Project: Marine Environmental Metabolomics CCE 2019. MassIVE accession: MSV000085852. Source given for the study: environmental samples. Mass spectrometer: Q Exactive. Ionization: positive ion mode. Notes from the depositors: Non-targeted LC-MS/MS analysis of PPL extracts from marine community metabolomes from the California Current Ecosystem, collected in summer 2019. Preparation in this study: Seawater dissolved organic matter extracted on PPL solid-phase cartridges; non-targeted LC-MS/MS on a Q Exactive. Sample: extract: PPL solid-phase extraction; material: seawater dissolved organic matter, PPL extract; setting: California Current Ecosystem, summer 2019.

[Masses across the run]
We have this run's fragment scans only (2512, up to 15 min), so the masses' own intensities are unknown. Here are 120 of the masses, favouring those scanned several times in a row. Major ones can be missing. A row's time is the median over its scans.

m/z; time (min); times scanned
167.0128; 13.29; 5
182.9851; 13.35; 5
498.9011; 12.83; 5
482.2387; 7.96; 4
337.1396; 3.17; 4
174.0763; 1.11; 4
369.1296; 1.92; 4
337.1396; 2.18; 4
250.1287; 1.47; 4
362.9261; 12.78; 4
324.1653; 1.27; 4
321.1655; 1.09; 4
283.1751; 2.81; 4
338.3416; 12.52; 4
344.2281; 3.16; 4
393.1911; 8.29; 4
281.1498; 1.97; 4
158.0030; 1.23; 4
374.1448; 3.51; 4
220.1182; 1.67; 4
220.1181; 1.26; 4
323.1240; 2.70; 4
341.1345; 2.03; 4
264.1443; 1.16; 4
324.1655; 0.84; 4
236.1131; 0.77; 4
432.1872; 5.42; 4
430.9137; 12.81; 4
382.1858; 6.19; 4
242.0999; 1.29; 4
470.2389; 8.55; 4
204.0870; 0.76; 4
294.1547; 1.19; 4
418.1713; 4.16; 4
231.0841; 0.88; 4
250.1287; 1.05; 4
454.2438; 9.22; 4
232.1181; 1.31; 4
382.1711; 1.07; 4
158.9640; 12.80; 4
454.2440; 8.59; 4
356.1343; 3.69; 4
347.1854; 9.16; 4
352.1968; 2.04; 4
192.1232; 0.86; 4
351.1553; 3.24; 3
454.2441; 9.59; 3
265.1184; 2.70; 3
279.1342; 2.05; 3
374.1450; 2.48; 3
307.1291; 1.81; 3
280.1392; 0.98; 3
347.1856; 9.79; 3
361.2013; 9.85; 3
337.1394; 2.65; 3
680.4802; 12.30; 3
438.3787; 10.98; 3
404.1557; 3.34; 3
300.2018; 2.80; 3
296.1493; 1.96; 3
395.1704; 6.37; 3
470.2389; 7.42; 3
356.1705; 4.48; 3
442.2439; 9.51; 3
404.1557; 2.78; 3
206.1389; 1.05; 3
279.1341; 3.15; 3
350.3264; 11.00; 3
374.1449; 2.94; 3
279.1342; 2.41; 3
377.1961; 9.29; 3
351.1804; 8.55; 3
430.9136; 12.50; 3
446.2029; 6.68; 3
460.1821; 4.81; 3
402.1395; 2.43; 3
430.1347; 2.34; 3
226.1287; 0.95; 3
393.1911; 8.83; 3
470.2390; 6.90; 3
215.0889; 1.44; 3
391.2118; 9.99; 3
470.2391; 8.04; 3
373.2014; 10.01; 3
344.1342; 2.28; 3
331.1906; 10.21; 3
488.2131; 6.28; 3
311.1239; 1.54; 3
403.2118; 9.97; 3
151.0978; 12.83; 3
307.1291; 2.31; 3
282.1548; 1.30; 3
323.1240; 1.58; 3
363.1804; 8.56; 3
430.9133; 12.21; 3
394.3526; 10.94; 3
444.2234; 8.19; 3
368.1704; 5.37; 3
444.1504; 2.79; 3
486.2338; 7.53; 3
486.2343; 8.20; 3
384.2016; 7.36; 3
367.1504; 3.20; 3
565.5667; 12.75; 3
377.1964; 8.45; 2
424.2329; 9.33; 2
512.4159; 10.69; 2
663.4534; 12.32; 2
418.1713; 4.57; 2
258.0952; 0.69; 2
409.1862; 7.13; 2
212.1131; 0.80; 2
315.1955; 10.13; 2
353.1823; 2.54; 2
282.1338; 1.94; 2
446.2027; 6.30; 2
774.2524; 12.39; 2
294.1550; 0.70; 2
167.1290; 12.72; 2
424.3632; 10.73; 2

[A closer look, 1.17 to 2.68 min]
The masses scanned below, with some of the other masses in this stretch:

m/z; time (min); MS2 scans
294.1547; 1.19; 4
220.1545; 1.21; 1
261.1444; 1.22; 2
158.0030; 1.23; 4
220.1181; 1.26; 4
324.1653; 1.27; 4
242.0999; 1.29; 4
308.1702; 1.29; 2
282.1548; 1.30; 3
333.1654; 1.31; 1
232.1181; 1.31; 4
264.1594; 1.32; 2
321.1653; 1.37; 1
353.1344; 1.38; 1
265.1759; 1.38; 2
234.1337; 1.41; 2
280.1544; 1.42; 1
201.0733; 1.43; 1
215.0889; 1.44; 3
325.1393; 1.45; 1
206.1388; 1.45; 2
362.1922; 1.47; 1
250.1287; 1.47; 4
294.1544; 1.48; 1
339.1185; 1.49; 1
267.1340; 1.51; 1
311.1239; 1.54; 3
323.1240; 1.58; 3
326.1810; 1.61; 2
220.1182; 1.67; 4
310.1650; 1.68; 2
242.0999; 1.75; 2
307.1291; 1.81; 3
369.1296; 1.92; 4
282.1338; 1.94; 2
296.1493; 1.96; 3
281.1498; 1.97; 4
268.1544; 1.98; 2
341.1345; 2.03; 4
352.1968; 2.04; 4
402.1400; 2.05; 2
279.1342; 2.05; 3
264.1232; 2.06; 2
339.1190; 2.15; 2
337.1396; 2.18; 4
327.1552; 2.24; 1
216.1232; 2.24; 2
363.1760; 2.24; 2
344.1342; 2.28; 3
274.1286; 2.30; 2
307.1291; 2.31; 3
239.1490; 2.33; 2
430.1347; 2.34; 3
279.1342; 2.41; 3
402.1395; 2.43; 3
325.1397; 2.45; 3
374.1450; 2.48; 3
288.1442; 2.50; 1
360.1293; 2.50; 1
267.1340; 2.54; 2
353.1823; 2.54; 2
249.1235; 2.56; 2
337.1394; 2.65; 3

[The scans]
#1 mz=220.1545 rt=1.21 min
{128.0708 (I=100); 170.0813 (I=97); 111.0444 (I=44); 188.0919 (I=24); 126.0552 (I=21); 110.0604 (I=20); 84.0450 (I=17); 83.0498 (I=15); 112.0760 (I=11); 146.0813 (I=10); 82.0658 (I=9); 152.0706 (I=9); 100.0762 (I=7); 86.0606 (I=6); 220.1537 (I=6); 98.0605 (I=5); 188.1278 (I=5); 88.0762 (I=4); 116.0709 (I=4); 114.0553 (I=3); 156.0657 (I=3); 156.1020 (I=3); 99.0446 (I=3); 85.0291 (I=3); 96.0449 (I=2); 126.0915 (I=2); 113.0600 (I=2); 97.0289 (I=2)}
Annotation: Likely formula C10H21NO4 ([M+H]+, ion C10H22NO4+). Much of the strong signal is not assigned to this ion.

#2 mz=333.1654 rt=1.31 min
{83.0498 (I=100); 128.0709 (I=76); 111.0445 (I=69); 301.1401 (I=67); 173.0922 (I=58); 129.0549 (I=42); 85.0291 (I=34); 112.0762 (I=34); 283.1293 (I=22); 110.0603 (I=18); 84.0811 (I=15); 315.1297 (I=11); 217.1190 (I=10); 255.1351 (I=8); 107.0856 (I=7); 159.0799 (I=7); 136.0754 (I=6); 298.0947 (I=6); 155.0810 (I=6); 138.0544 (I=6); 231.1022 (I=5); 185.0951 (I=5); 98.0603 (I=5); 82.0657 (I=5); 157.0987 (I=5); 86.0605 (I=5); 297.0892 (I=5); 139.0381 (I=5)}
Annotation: Likely formula C14H24N2O7 ([M+H]+, ion C14H25N2O7+). Confidence 0.75.
Fragment ions:
82.0657 C5H8N+
83.0498 C5H7O+
84.0811 C5H10N+
85.0291 C4H5O2+
86.0605 C4H8NO+
98.0603 C5H8NO+
107.0856 C8H11+
110.0603 C6H8NO+
111.0445 C6H7O2+
112.0762 C6H10NO+
128.0709 C6H10NO2+
129.0549 C6H9O3+
136.0754 C8H10NO+
157.0987 C7H13N2O2+
173.0922 C7H13N2O3+
217.1190 C9H17N2O4+
255.1351 C12H19N2O4+ loss of C2H6O3
283.1293 C13H19N2O5+
301.1401 C13H21N2O6+ loss of CH4O

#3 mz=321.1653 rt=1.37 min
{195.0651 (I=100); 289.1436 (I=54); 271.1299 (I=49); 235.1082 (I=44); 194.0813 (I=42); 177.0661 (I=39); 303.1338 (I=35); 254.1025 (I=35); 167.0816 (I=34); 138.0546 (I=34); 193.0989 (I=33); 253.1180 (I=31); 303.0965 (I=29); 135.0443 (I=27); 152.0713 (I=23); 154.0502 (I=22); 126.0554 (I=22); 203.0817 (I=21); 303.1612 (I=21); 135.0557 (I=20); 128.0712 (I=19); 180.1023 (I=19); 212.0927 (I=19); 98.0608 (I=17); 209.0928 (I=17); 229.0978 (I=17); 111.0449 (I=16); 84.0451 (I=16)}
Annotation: Likely formula C13H24N2O7 ([M+H]+, ion C13H25N2O7+). Confidence 0.88.
Fragment ions:
84.0451 C4H6NO+
98.0608 C5H8NO+
111.0449 C6H7O2+
126.0554 C6H8NO2+
128.0712 C6H10NO2+
135.0443 C8H7O2+
135.0557 C7H7N2O+
138.0546 C7H8NO2+
152.0713 C8H10NO2+
154.0502 C7H8NO3+
167.0816 C8H11N2O2+
180.1023 C10H14NO2+
193.0989 C10H13N2O2+
194.0813 C10H12NO3+
195.0651 C10H11O4+
203.0817 C11H11N2O2+
209.0928 C10H13N2O3+
212.0927 C10H14NO4+
235.1082 C12H15N2O3+
254.1025 C12H16NO5+
271.1299 C12H19N2O5+
303.1338 C13H21NO7+•

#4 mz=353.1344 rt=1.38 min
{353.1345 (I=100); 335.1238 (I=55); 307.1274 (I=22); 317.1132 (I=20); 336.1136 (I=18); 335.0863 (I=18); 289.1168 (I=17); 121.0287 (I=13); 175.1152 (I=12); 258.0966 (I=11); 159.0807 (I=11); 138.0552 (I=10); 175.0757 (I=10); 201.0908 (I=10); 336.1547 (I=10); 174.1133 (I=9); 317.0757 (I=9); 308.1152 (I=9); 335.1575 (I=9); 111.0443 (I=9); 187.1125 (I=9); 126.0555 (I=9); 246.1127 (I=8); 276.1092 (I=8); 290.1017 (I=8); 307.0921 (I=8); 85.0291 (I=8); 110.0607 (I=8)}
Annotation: Tentative composition C16H21N2O7+. A better scan would help confirm this. Confidence 0.83.
Fragment ions:
85.0291 C4H5O2+
110.0607 C6H8NO+
111.0443 C6H7O2+
121.0287 C7H5O2+
126.0555 C6H8NO2+
138.0552 C7H8NO2+
159.0807 C11H11O+
174.1133 C8H16NO3+
175.0757 C11H11O2+
187.1125 C13H15O+
246.1127 C14H16NO3+
276.1092 C11H18NO7+ loss of C5H3N
289.1168 C12H19NO7+•
308.1152 C15H18NO6+ loss of CH3NO
317.1132 C16H17N2O5+ loss of 2 H2O
335.1238 C16H19N2O6+ loss of H2O
353.1345 C16H21N2O7+ precursor

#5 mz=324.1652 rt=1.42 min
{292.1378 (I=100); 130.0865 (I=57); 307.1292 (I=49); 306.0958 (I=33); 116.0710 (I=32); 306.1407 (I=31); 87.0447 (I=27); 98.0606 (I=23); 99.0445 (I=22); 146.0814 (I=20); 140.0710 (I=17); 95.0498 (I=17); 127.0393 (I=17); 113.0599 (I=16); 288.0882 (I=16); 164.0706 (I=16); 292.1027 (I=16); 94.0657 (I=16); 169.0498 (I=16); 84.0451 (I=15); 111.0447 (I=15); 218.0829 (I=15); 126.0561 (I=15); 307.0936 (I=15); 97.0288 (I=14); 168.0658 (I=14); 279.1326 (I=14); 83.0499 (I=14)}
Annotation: Tentative composition C13H26NO8+. Confidence 0.69.
Fragment ions:
83.0499 C5H7O+
84.0451 C4H6NO+
87.0447 C4H7O2+
94.0657 C6H8N+
95.0498 C6H7O+
97.0288 C5H5O2+
98.0606 C5H8NO+
99.0445 C5H7O2+
111.0447 C6H7O2+
113.0599 C6H9O2+
116.0710 C5H10NO2+
126.0561 C6H8NO2+
127.0393 C6H7O3+
130.0865 C6H12NO2+
140.0710 C7H10NO2+
146.0814 C6H12NO3+
164.0706 C9H10NO2+
168.0658 C8H10NO3+
169.0498 C8H9O4+

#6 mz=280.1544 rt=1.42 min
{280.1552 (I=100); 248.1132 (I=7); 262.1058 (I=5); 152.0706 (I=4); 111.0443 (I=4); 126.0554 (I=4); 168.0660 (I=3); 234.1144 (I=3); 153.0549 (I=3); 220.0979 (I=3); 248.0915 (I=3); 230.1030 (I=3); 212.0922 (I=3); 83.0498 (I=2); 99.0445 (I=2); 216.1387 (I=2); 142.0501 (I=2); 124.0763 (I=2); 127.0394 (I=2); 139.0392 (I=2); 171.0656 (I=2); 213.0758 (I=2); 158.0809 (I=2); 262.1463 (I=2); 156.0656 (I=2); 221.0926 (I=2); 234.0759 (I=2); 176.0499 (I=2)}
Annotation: Ion formula C15H22NO4+; adduct and structure open. A better scan would help confirm this. Confidence 0.95.
Fragment ions:
83.0498 C5H7O+
99.0445 C5H7O2+
111.0443 C6H7O2+
124.0763 C7H10NO+
126.0554 C6H8NO2+
127.0394 C6H7O3+
139.0392 C7H7O3+
142.0501 C6H8NO3+
152.0706 C8H10NO2+
153.0549 C8H9O3+
156.0656 C7H10NO3+
158.0809 C7H12NO3+
168.0660 C8H10NO3+
171.0656 C8H11O4+
212.0922 C10H14NO4+ loss of C5H8
216.1387 C14H18NO+ loss of CH2O2 + H2O
220.0979 C12H14NO3+ loss of C3H8O
234.1144 C13H16NO3+ loss of C2H6O
280.1552 C15H22NO4+ precursor

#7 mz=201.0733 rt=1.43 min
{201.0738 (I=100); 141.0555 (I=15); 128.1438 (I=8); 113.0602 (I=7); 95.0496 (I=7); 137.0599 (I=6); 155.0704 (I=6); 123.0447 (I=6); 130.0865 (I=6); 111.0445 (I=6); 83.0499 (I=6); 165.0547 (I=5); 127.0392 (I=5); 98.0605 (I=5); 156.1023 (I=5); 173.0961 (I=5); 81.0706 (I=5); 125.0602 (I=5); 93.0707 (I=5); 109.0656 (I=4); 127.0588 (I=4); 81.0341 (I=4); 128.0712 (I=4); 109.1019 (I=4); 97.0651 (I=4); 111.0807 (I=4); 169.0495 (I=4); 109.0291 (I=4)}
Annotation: Tentative composition C7H14NaO5+. Confidence 0.75.
Fragment ions:
81.0341 C5H5O+
81.0706 C6H9+
83.0499 C5H7O+
93.0707 C7H9+
95.0496 C6H7O+
97.0651 C6H9O+
109.0291 C6H5O2+
109.0656 C7H9O+
111.0445 C6H7O2+
113.0602 C6H9O2+
123.0447 C7H7O2+
125.0602 C7H9O2+
127.0392 C6H7O3+
141.0555 C7H9O3+
201.0738 C7H14NaO5+ precursor

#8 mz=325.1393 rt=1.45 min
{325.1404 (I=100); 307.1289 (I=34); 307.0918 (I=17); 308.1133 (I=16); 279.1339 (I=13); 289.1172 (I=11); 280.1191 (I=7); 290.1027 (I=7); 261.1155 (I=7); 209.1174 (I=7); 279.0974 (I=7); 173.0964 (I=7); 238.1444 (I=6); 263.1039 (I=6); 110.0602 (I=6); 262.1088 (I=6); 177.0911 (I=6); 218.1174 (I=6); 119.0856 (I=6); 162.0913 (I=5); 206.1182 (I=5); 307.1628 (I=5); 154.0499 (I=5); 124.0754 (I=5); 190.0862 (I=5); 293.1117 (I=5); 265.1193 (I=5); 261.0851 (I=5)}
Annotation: Likely formula C15H20N2O6 ([M+H]+, ion C15H21N2O6+). Confidence 0.72.
Fragment ions:
110.0602 C6H8NO+
119.0856 C9H11+
124.0754 C7H10NO+
154.0499 C7H8NO3+
162.0913 C10H12NO+
173.0964 C12H13O+
177.0911 C11H13O2+
190.0862 C11H12NO2+
206.1182 C12H16NO2+
209.1174 C12H17O3+
238.1444 C13H20NO3+ loss of C2HNO3
262.1088 C14H16NO4+ loss of CH5NO2
263.1039 C13H15N2O4+ loss of C2H6O2
265.1193 C13H17N2O4+ loss of C2H4O2
279.0974 C13H15N2O5+ loss of C2H6O
279.1339 C14H19N2O4+ loss of CH2O2
280.1191 C14H18NO5+ loss of CH3NO
290.1027 C15H16NO5+ loss of H2O + NH3
307.1289 C15H19N2O5+ loss of H2O
308.1133 C15H18NO6+ loss of NH3
325.1404 C15H21N2O6+ precursor

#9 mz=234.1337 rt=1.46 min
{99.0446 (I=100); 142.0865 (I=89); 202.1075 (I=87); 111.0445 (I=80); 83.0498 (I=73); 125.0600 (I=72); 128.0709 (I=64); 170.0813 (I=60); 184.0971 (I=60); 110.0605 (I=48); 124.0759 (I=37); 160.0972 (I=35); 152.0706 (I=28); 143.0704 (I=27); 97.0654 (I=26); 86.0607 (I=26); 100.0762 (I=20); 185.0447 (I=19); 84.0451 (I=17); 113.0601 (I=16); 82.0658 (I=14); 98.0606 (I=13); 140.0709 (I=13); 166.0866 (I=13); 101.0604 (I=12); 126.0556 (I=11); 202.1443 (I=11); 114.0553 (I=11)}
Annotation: [M+H]+ of C10H19NO5; a weak lead is N-(4-hydroxy-2,5-dimethoxy-6-methyloxan-3-yl)acetamide, COC1OC(C)C(OC)C(O)C1NC(C)=O or something close to it. Confidence 0.51.
Fragment ions:
82.0658 C5H8N+
83.0498 C5H7O+
84.0451 C4H6NO+
86.0607 C4H8NO+
97.0654 C6H9O+
98.0606 C5H8NO+
99.0446 C5H7O2+
100.0762 C5H10NO+
101.0604 C5H9O2+
110.0605 C6H8NO+
111.0445 C6H7O2+
113.0601 C6H9O2+
114.0553 C5H8NO2+
124.0759 C7H10NO+
125.0600 C7H9O2+
126.0556 C6H8NO2+
128.0709 C6H10NO2+
140.0709 C7H10NO2+
142.0865 C7H12NO2+ loss of C3H8O3
143.0704 C7H11O3+ loss of C3H9NO2
152.0706 C8H10NO2+
160.0972 C7H14NO3+ loss of C3H6O2
166.0866 C9H12NO2+
170.0813 C8H12NO3+
184.0971 C9H14NO3+
202.1075 C9H16NO4+ loss of CH4O

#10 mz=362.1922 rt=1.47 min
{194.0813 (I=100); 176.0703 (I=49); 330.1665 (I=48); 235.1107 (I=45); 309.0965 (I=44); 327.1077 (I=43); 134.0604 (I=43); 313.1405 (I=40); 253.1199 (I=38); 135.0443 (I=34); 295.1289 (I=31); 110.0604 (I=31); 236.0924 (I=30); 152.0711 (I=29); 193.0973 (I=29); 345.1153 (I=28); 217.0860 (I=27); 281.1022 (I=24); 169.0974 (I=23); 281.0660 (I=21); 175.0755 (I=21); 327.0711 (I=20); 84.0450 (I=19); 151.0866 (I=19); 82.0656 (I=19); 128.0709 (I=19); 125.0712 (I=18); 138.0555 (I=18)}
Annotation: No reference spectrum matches. No confident formula. Neutral losses: CH4O to 330.1665. Fragments with one fitting formula: 152.0711 C8H10NO2+, 138.0555 C7H8NO2+, 110.0604 C6H8NO+, 84.0450 C4H6NO+, 82.0656 C5H8N+. Commonly read as 84.0450 (glutamate or glutamine fragment), though other structures fit.

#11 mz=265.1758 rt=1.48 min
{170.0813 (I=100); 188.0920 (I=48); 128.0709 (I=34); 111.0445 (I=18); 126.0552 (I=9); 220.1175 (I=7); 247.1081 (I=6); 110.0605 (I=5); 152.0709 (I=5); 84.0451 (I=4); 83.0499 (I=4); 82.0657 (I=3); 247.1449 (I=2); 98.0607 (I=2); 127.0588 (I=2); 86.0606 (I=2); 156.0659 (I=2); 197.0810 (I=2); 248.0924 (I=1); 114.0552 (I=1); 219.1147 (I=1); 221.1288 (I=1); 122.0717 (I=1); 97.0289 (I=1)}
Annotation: Likely formula C11H21NO5 ([M+NH4]+, ion C11H25N2O5+). Confidence 0.84.
Fragment ions:
83.0499 C5H7O+
84.0451 C4H6NO+
110.0605 C6H8NO+
111.0445 C6H7O2+
126.0552 C6H8NO2+
128.0709 C6H10NO2+
152.0709 C8H10NO2+
170.0813 C8H12NO3+
188.0920 C8H14NO4+

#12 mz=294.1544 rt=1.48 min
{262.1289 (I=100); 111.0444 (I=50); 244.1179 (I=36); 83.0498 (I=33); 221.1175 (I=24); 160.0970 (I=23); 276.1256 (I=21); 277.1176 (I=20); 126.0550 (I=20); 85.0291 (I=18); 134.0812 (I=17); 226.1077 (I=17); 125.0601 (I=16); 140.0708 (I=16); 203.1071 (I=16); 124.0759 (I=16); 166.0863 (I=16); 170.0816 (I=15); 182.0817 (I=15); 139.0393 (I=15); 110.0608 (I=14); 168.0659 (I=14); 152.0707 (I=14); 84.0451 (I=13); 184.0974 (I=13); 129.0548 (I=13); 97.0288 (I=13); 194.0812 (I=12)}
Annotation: Likely formula C12H23NO7 ([M+H]+, ion C12H24NO7+). Confidence 0.74.
Fragment ions:
83.0498 C5H7O+
84.0451 C4H6NO+
85.0291 C4H5O2+
97.0288 C5H5O2+
110.0608 C6H8NO+
111.0444 C6H7O2+
124.0759 C7H10NO+
125.0601 C7H9O2+
126.0550 C6H8NO2+
129.0548 C6H9O3+
134.0812 C5H12NO3+
139.0393 C7H7O3+
140.0708 C7H10NO2+
152.0707 C8H10NO2+
160.0970 C7H14NO3+
166.0863 C9H12NO2+
182.0817 C9H12NO3+
184.0974 C9H14NO3+
194.0812 C10H12NO3+
226.1077 C11H16NO4+
244.1179 C11H18NO5+
262.1289 C11H20NO6+ loss of CH4O

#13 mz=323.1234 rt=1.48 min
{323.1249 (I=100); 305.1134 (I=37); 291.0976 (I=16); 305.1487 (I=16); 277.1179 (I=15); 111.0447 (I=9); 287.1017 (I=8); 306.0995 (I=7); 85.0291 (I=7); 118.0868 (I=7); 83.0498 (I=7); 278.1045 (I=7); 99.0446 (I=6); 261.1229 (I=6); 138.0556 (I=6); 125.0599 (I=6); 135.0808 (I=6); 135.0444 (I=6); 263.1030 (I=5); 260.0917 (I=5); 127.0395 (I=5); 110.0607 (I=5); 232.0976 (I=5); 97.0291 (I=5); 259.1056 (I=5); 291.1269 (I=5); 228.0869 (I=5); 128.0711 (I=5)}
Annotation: Tentative composition C15H19N2O6+. Confidence 0.78.
Fragment ions:
83.0498 C5H7O+
85.0291 C4H5O2+
97.0291 C5H5O2+
99.0446 C5H7O2+
110.0607 C6H8NO+
111.0447 C6H7O2+
118.0868 C5H12NO2+
125.0599 C7H9O2+
127.0395 C6H7O3+
128.0711 C6H10NO2+
135.0444 C8H7O2+
135.0808 C9H11O+
138.0556 C7H8NO2+
228.0869 C10H14NO5+ loss of C5H5NO
232.0976 C13H14NO3+ loss of C2H5NO3
259.1056 C11H17NO6+•
260.0917 C14H14NO4+ loss of CH5NO2
263.1030 C13H15N2O4+ loss of C2H4O2
278.1045 C14H16NO5+ loss of CH3NO
291.0976 C14H15N2O5+ loss of CH4O
305.1134 C15H17N2O5+ loss of H2O
306.0995 C15H16NO6+ loss of NH3
323.1249 C15H19N2O6+ precursor

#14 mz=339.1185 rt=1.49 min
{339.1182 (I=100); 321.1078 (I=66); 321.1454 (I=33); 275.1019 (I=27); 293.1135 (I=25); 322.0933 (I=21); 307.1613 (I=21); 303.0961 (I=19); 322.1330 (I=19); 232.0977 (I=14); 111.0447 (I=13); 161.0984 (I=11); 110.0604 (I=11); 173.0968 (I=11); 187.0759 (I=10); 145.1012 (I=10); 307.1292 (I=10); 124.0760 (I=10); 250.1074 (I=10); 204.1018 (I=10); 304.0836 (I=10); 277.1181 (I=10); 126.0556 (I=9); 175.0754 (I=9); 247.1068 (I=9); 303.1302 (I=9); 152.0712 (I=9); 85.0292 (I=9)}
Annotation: Ion formula C15H19N2O7+; adduct and structure open. Confidence 0.95.
Fragment ions:
85.0292 C4H5O2+
110.0604 C6H8NO+
111.0447 C6H7O2+
124.0760 C7H10NO+
126.0556 C6H8NO2+
145.1012 C11H13+
152.0712 C8H10NO2+
173.0968 C12H13O+
175.0754 C11H11O2+
187.0759 C12H11O2+
204.1018 C12H14NO2+
232.0977 C13H14NO3+
250.1074 C13H16NO4+ loss of C2H3NO3
275.1019 C11H17NO7+•
293.1135 C14H17N2O5+ loss of CH2O2
304.0836 C15H14NO6+ loss of H2O + NH3
322.0933 C15H16NO7+ loss of NH3
339.1182 C15H19N2O7+ precursor

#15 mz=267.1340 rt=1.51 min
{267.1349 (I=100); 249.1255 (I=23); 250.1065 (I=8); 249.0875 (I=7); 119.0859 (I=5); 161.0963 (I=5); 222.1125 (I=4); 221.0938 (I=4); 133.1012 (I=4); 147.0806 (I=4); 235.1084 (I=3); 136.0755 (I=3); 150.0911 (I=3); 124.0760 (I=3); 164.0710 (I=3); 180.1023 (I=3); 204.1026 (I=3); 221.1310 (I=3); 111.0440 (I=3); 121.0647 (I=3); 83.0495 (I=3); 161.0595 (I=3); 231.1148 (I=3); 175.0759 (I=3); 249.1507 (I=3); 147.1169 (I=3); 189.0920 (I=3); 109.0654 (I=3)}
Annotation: Likely formula C13H18N2O4 ([M+H]+, ion C13H19N2O4+). Confidence 0.76.
Fragment ions:
83.0495 C5H7O+
109.0654 C7H9O+
111.0440 C6H7O2+
119.0859 C9H11+
121.0647 C8H9O+
124.0760 C7H10NO+
133.1012 C10H13+
136.0755 C8H10NO+
147.0806 C10H11O+
147.1169 C11H15+
150.0911 C9H12NO+
161.0595 C10H9O2+
161.0963 C11H13O+
164.0710 C9H10NO2+
175.0759 C11H11O2+ loss of C2H8N2O2
180.1023 C10H14NO2+ loss of C3H5NO2
189.0920 C12H13O2+ loss of CH6N2O2
204.1026 C12H14NO2+ loss of CH5NO2
221.0938 C11H13N2O3+ loss of C2H6O
222.1125 C12H16NO3+ loss of CH3NO
235.1084 C12H15N2O3+ loss of CH4O
249.1255 C13H17N2O3+ loss of H2O
267.1349 C13H19N2O4+ precursor

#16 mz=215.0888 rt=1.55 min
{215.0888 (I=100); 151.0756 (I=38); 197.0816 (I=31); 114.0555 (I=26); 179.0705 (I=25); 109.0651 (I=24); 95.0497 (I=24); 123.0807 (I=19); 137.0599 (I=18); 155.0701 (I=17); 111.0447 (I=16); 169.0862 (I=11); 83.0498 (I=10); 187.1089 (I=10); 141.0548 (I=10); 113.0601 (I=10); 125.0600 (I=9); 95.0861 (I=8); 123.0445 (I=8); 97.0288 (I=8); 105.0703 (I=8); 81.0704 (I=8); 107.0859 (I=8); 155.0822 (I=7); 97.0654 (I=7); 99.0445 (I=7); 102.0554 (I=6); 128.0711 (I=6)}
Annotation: Likely formula C8H16O5 ([M+Na]+, ion C8H16NaO5+). A better scan would help confirm this. Confidence 0.73.
Fragment ions:
81.0704 C6H9+
83.0498 C5H7O+
95.0497 C6H7O+
95.0861 C7H11+
97.0288 C5H5O2+
97.0654 C6H9O+
99.0445 C5H7O2+
105.0703 C8H9+
107.0859 C8H11+
109.0651 C7H9O+
111.0447 C6H7O2+
113.0601 C6H9O2+
123.0445 C7H7O2+
123.0807 C8H11O+
125.0600 C7H9O2+
137.0599 C8H9O2+
141.0548 C7H9O3+
155.0701 C8H11O3+
215.0888 C8H16NaO5+ precursor

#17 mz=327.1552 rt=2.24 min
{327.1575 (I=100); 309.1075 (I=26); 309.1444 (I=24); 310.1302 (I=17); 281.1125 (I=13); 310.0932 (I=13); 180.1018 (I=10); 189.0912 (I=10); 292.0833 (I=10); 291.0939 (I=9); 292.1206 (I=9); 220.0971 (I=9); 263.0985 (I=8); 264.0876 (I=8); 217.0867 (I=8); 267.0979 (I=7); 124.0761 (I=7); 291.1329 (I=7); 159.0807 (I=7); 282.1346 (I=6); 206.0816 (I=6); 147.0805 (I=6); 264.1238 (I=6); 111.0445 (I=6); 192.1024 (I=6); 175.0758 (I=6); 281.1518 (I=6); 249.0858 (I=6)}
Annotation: Tentative composition C15H23N2O6+. Confidence 0.72.
Fragment ions:
111.0445 C6H7O2+
124.0761 C7H10NO+
147.0805 C10H11O+
159.0807 C11H11O+
175.0758 C11H11O2+
180.1018 C10H14NO2+
189.0912 C12H13O2+
192.1024 C11H14NO2+
206.0816 C11H12NO3+
217.0867 C13H13O3+
220.0971 C12H14NO3+
264.0876 C13H14NO5+
264.1238 C14H18NO4+ loss of CH5NO2
267.0979 C12H15N2O5+ loss of C3H8O
281.1518 C14H21N2O4+ loss of CH2O2
282.1346 C14H20NO5+ loss of CH3NO
309.1444 C15H21N2O5+ loss of H2O
310.1302 C15H20NO6+ loss of NH3
327.1575 C15H23N2O6+ precursor

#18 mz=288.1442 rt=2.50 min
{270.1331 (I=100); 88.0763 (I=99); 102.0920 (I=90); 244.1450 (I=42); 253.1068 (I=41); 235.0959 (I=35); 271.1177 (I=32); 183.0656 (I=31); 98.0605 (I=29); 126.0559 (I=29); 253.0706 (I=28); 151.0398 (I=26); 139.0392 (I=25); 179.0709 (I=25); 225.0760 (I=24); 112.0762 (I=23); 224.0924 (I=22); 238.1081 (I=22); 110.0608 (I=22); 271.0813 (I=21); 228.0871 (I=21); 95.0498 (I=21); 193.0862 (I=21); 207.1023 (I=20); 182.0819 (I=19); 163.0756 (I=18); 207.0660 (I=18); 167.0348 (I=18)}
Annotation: Ion formula C13H22NO6+; adduct and structure open. Confidence 0.99.
Fragment ions:
88.0763 C4H10NO+
95.0498 C6H7O+
98.0605 C5H8NO+
102.0920 C5H12NO+
110.0608 C6H8NO+
112.0762 C6H10NO+
126.0559 C6H8NO2+
139.0392 C7H7O3+
151.0398 C8H7O3+
163.0756 C10H11O2+
179.0709 C10H11O3+
182.0819 C9H12NO3+
183.0656 C9H11O4+
193.0862 C11H13O3+
207.0660 C11H11O4+
207.1023 C12H15O3+
224.0924 C11H14NO4+
225.0760 C11H13O5+
228.0871 C10H14NO5+ loss of C3H8O
238.1081 C12H16NO4+
271.1177 C13H19O6+ loss of NH3

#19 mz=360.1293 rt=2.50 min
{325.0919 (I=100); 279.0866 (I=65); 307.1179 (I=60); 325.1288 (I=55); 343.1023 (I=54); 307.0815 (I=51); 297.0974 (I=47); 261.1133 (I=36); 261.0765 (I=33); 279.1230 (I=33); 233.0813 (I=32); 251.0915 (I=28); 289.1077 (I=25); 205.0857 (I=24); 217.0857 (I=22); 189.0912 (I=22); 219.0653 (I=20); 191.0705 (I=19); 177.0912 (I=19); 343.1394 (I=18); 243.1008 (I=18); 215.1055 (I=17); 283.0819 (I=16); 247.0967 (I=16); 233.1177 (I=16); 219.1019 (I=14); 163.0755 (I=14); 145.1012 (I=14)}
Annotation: Likely formula C15H18O9 ([M+NH4]+, ion C15H22NO9+). Confidence 0.98.
Fragment ions:
145.1012 C11H13+
163.0755 C10H11O2+
177.0912 C11H13O2+
189.0912 C12H13O2+
191.0705 C11H11O3+
219.0653 C12H11O4+
219.1019 C13H15O3+
233.0813 C13H13O4+
233.1177 C14H17O3+
247.0967 C14H15O4+
251.0915 C13H15O5+
261.0765 C14H13O5+
279.0866 C14H15O6+
283.0819 C13H15O7+ loss of C2H7NO2
297.0974 C14H17O7+ loss of CH5NO2
307.0815 C15H15O7+ loss of 2 H2O + NH3
325.0919 C15H17O8+ loss of H2O + NH3
343.1023 C15H19O9+ loss of NH3

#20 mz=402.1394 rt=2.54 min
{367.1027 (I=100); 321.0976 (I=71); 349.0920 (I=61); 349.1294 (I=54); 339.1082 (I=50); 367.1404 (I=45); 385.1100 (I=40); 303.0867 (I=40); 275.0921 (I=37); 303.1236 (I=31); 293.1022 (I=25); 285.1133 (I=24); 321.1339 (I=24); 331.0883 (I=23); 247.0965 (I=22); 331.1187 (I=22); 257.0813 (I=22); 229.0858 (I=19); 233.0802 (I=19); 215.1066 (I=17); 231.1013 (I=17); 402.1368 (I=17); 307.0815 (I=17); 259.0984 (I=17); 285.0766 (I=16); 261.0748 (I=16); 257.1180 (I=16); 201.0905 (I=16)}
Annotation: Likely formula C17H20O10 ([M+NH4]+, ion C17H24NO10+). Confidence 0.95.
Fragment ions:
215.1066 C14H15O2+
229.0858 C14H13O3+
247.0965 C14H15O4+
257.0813 C15H13O4+
257.1180 C16H17O3+
259.0984 C15H15O4+
275.0921 C15H15O5+
285.0766 C16H13O5+
293.1022 C15H17O6+
303.0867 C16H15O6+
307.0815 C15H15O7+
321.0976 C16H17O7+
339.1082 C16H19O8+ loss of CH5NO2
349.0920 C17H17O8+ loss of 2 H2O + NH3
367.1027 C17H19O9+ loss of H2O + NH3
402.1368 C17H24NO10+ precursor

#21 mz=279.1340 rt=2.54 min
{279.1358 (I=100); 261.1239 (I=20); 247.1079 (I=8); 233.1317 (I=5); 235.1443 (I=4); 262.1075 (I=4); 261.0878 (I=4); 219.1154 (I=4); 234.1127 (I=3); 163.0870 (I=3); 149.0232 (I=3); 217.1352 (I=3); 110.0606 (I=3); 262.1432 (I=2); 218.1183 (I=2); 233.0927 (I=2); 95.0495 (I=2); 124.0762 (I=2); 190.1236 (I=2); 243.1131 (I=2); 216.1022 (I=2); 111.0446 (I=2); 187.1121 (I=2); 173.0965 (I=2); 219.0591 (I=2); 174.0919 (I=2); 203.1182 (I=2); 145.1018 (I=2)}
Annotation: Tentative composition C14H19N2O4+. Confidence 0.86.
Fragment ions:
95.0495 C6H7O+
110.0606 C6H8NO+
111.0446 C6H7O2+
124.0762 C7H10NO+
145.1018 C11H13+
149.0232 C8H5O3+
163.0870 C9H11N2O+
173.0965 C12H13O+
174.0919 C11H12NO+
187.1121 C13H15O+ loss of CH4N2O3
190.1236 C12H16NO+ loss of C2H3NO3
203.1182 C12H15N2O+ loss of C2H4O3
216.1022 C13H14NO2+ loss of CH5NO2
217.1352 C13H17N2O+ loss of CH2O3
218.1183 C13H16NO2+ loss of CH3NO2
233.0927 C12H13N2O3+ loss of C2H6O
234.1127 C13H16NO3+ loss of CH3NO
235.1443 C13H19N2O2+ loss of CO2
243.1131 C14H15N2O2+ loss of 2 H2O
247.1079 C13H15N2O3+ loss of CH4O
261.1239 C14H17N2O3+ loss of H2O
262.1075 C14H16NO4+ loss of NH3
279.1358 C14H19N2O4+ precursor

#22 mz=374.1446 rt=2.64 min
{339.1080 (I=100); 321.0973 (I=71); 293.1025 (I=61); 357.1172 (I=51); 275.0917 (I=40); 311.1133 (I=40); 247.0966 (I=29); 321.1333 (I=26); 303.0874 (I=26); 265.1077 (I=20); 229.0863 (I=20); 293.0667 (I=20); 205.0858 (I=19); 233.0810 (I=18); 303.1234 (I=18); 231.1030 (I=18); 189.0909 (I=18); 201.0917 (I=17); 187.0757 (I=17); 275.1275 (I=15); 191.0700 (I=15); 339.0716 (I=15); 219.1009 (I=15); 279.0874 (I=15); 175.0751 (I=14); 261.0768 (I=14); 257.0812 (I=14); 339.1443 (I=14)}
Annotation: Likely formula C16H20O9 ([M+NH4]+, ion C16H24NO9+). Confidence 0.97.
Fragment ions:
175.0751 C11H11O2+
187.0757 C12H11O2+
189.0909 C12H13O2+
201.0917 C13H13O2+
205.0858 C12H13O3+
229.0863 C14H13O3+
231.1030 C14H15O3+
233.0810 C13H13O4+
247.0966 C14H15O4+
257.0812 C15H13O4+
261.0768 C14H13O5+
265.1077 C14H17O5+
275.0917 C15H15O5+
279.0874 C14H15O6+
293.0667 C14H13O7+
293.1025 C15H17O6+
303.0874 C16H15O6+
311.1133 C15H19O7+ loss of CH5NO2
321.0973 C16H17O7+ loss of 2 H2O + NH3
339.1080 C16H19O8+ loss of H2O + NH3

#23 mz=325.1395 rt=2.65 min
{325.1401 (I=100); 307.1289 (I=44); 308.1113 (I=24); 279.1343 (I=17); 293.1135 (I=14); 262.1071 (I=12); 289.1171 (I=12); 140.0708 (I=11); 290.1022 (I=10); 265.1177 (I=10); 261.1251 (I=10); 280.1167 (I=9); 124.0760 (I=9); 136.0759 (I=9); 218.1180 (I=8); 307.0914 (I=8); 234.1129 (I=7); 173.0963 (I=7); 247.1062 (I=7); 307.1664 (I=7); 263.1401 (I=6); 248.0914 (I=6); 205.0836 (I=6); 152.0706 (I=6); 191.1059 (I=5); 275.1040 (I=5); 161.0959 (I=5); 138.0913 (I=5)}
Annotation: Ion formula C15H21N2O6+; adduct and structure open. Confidence 0.99.
Fragment ions:
124.0760 C7H10NO+
136.0759 C8H10NO+
138.0913 C8H12NO+
140.0708 C7H10NO2+
152.0706 C8H10NO2+
161.0959 C11H13O+
173.0963 C12H13O+
205.0836 C7H13N2O5+
218.1180 C13H16NO2+
234.1129 C13H16NO3+ loss of C2H5NO3
261.1251 C14H17N2O3+ loss of CH2O2 + H2O
263.1401 C14H19N2O3+ loss of CH2O3
275.1040 C14H15N2O4+
279.1343 C14H19N2O4+ loss of CH2O2
290.1022 C15H16NO5+ loss of H2O + NH3
293.1135 C14H17N2O5+ loss of CH4O
307.1289 C15H19N2O5+ loss of H2O
325.1401 C15H21N2O6+ precursor

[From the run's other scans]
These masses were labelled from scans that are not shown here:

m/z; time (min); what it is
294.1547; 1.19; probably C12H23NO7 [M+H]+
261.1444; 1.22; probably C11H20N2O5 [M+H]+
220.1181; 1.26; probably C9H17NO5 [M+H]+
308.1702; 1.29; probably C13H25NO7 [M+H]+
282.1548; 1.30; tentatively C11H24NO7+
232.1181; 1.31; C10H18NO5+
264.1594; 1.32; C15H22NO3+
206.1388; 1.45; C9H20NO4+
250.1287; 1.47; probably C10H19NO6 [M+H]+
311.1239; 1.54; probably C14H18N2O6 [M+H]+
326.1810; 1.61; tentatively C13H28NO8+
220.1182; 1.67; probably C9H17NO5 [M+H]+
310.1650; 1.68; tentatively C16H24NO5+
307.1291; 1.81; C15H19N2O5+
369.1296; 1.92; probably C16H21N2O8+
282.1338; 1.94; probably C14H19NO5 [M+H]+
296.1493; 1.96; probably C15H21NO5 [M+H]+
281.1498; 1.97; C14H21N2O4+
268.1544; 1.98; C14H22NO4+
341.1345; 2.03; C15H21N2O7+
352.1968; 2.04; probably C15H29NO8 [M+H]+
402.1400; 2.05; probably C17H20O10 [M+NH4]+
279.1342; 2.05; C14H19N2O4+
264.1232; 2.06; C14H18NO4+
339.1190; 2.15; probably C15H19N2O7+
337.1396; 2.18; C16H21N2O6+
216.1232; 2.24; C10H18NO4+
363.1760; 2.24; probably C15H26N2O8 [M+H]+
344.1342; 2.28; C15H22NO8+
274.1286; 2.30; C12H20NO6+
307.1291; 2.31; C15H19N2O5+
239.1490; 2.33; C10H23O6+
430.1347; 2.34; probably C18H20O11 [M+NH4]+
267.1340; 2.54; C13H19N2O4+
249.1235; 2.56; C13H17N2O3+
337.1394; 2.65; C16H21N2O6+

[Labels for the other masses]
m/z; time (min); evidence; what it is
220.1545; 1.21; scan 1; probably C10H21NO4 [M+H]+ (the spectrum may be mixed)
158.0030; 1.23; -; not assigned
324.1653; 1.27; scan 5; tentatively C13H26NO8+
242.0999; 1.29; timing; probably [M+Na]+ of the molecule that gives 220.1181 (C9H17NO5)
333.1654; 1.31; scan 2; probably C14H24N2O7 [M+H]+
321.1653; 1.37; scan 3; probably C13H24N2O7 [M+H]+
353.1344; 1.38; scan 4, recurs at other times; tentatively C16H21N2O7+ (perhaps background, or a peak's tail)
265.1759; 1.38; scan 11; probably C11H21NO5 [M+NH4]+
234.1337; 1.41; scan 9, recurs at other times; tentatively N-(4-hydroxy-2,5-dimethoxy-6-methyloxan-3-yl)acetamide or an isomer, C10H19NO5 [M+H]+ (perhaps background, or a peak's tail)
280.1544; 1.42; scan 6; probably C15H22NO4+
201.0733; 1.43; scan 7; tentatively C7H14NaO5+
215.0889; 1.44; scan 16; probably C8H16O5 [M+Na]+
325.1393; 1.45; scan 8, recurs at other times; probably C15H20N2O6 [M+H]+ (perhaps background, or a peak's tail)
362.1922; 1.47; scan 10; not assigned
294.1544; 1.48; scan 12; probably C12H23NO7 [M+H]+
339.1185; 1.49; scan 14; C15H19N2O7+
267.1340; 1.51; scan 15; probably C13H18N2O4 [M+H]+
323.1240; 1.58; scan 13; tentatively C15H19N2O6+
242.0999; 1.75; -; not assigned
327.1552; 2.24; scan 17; tentatively C15H23N2O6+
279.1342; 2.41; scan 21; tentatively C14H19N2O4+
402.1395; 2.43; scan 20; probably C17H20O10 [M+NH4]+
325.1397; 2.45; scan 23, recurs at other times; C15H21N2O6+ (perhaps background, or a peak's tail)
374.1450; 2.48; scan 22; probably C16H20O9 [M+NH4]+
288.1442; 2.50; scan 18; C13H22NO6+
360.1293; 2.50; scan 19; probably C15H18O9 [M+NH4]+
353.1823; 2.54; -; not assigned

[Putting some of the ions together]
- At 1.26 min, 2 masses probably come from one molecule, C9H17NO5: 220.1181 [M+H]+ and 242.0999 [M+Na]+.